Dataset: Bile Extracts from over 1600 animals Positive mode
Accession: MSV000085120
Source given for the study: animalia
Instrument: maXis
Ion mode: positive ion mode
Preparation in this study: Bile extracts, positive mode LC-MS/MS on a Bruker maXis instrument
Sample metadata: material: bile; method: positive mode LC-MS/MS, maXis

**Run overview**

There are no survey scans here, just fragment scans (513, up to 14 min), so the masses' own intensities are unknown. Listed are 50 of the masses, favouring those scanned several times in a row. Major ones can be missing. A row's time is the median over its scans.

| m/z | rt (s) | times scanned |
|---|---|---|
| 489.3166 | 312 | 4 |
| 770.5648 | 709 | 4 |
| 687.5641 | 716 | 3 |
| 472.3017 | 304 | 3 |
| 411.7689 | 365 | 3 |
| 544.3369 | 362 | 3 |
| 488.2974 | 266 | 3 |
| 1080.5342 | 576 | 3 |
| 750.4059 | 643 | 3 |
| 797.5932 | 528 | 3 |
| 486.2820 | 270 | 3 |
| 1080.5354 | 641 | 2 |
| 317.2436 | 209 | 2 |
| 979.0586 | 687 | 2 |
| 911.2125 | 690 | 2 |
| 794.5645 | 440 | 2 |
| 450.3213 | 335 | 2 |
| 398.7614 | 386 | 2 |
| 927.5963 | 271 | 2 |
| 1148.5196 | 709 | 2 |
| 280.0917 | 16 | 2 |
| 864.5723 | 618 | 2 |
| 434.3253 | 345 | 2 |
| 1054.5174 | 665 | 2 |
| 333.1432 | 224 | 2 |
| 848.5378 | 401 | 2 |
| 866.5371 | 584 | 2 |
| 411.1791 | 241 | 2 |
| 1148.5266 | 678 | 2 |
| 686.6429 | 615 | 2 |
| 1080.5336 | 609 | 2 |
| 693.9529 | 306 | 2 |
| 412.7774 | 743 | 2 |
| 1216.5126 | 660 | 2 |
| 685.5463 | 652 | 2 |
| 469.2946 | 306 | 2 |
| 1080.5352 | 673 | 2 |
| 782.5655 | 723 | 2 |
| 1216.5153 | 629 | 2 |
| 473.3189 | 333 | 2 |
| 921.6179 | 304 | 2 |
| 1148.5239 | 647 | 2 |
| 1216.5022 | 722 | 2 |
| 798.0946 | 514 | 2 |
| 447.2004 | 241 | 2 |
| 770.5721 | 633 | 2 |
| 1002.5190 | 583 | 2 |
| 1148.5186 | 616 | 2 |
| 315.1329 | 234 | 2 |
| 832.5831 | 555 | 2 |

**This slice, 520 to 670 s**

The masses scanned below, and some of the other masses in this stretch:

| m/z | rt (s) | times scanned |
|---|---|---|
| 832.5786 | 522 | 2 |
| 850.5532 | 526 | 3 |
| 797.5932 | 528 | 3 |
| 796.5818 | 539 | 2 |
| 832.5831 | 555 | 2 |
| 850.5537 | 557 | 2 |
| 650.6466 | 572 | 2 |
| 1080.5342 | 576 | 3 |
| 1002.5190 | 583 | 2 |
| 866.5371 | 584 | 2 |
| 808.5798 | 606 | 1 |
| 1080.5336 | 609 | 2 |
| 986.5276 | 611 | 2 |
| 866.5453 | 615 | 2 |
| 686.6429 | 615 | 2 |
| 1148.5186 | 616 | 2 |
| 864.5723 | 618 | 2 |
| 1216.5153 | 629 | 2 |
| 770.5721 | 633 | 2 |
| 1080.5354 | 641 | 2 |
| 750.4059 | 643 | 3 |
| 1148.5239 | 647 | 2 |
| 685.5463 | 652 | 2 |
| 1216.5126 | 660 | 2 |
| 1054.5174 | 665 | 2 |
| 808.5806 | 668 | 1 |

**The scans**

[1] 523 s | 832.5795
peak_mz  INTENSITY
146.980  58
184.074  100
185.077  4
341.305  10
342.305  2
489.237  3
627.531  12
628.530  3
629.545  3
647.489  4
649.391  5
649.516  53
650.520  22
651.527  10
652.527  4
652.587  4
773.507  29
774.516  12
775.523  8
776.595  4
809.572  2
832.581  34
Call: Fragments: 775.523 C43H77NaO8P+, 773.507 C43H75NaO8P+, 341.305 C21H41O3+. Best ion formula, uncertain: C46H84NNaO8P+. Likely class: Glycerophospholipids.

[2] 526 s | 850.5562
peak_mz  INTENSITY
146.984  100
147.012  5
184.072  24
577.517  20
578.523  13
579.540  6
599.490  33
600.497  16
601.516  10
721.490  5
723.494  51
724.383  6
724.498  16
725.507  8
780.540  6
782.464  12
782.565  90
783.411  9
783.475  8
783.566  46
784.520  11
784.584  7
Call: Best ion formula, uncertain: C45H82NNaO10P+. Another ion of the same compound would help confirm this.

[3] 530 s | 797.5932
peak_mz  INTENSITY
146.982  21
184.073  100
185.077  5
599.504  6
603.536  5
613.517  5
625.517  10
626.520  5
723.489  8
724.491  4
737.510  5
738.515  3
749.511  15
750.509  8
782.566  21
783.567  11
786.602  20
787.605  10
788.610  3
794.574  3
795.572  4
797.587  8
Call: Best ion formula, uncertain: C45H83NO8P+.

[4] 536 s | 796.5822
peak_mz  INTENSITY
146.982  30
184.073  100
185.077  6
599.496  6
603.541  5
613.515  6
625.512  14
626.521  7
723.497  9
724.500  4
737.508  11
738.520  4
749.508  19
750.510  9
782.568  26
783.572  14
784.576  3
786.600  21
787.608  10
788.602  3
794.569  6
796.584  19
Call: Peaks explained: 782.568 C44H81NO8P+, 737.508 C42H74O8P+, 723.497 C41H72O8P+, 625.512 C34H74O7P+, 613.515 C40H69O4+, 184.073 C5H15NO4P+. Ion C45H83NO8P+, likely [M+H]+ of C45H82NO8P; structure open.

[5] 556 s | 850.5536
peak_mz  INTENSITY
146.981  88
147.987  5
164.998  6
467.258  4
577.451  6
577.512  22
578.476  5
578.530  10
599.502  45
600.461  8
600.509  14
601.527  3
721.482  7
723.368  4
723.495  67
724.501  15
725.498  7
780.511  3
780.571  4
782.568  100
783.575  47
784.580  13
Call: Best ion formula, uncertain: C45H82NNaO10P+. Another ion of the same compound would help confirm this.

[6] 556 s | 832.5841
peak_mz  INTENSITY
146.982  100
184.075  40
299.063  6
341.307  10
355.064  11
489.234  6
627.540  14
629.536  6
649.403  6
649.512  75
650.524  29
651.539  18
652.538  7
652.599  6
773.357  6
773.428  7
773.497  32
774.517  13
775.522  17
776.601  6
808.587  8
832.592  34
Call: Fragments: 775.522 C43H77NaO8P+, 627.540 C36H77NaO4P+, 184.075 C12H10NO+. A weak lead: PC O-38:5;O, C46H84NO8P, [M+Na]+.

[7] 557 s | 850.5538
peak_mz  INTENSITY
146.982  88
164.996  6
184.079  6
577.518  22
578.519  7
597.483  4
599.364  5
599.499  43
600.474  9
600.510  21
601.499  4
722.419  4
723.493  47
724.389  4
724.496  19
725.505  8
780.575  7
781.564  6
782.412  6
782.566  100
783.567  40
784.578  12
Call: Best ion formula, uncertain: C45H82NNaO10P+. Another ion of the same compound would help confirm this.

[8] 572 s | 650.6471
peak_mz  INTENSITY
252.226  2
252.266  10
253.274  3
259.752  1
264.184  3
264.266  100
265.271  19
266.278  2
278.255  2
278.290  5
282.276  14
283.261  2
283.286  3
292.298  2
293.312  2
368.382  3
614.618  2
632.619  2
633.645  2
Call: Assigned ions: 282.276 C18H36NO+, 264.266 C18H34N+. A weak lead: Cer 42:1;O2, C42H83NO3, [M+H]+.

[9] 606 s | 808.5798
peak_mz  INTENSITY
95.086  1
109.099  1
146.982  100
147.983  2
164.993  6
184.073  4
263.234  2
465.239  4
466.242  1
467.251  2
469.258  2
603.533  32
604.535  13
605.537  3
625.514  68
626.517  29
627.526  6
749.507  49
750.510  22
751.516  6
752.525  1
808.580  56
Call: Fragment formulas: 749.507 C41H75NaO8P+, 465.239 C23H39NaO6P+. Composition C44H84NNaO8P+; not identified further. Likely class: Glycerophospholipids.

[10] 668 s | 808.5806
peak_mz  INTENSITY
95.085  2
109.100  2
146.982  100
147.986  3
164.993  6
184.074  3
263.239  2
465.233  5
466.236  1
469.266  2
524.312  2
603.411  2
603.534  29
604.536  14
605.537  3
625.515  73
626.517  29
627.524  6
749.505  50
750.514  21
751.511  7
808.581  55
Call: Fragment formulas: 749.505 C41H75NaO8P+, 164.993 C2H7NaO5P+. Composition C44H84NNaO8P+; not identified further. Likely class: Glycerophospholipids.

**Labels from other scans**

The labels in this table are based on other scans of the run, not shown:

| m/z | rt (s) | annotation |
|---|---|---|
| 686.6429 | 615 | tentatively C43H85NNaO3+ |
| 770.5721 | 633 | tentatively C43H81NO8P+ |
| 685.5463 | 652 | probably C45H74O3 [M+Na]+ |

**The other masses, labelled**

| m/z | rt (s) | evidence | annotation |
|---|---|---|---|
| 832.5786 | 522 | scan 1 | tentatively C46H84NNaO8P+ |
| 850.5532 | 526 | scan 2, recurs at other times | tentatively C45H82NNaO10P+ (perhaps background, or a peak's tail) |
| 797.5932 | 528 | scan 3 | perhaps an isotope peak of C45H83NO8P+ |
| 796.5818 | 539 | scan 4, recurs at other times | probably C45H82NO8P [M+H]+ (perhaps background, or a peak's tail) |
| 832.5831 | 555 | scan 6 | tentatively PC O-38:5;O, C46H84NO8P [M+Na]+ |
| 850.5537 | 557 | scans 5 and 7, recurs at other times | tentatively C45H82NNaO10P+ (perhaps background, or a peak's tail) |
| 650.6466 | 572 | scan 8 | tentatively Cer 42:1;O2, C42H83NO3 [M+H]+ |
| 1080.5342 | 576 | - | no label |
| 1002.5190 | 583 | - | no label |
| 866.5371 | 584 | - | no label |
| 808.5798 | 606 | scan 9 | C44H84NNaO8P+ |
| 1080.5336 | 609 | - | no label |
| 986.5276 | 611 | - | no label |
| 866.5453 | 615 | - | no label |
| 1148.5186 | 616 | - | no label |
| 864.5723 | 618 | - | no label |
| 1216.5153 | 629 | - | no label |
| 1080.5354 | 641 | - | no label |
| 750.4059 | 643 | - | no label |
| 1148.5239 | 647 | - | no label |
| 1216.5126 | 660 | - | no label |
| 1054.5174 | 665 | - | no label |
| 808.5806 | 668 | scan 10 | C44H84NNaO8P+ |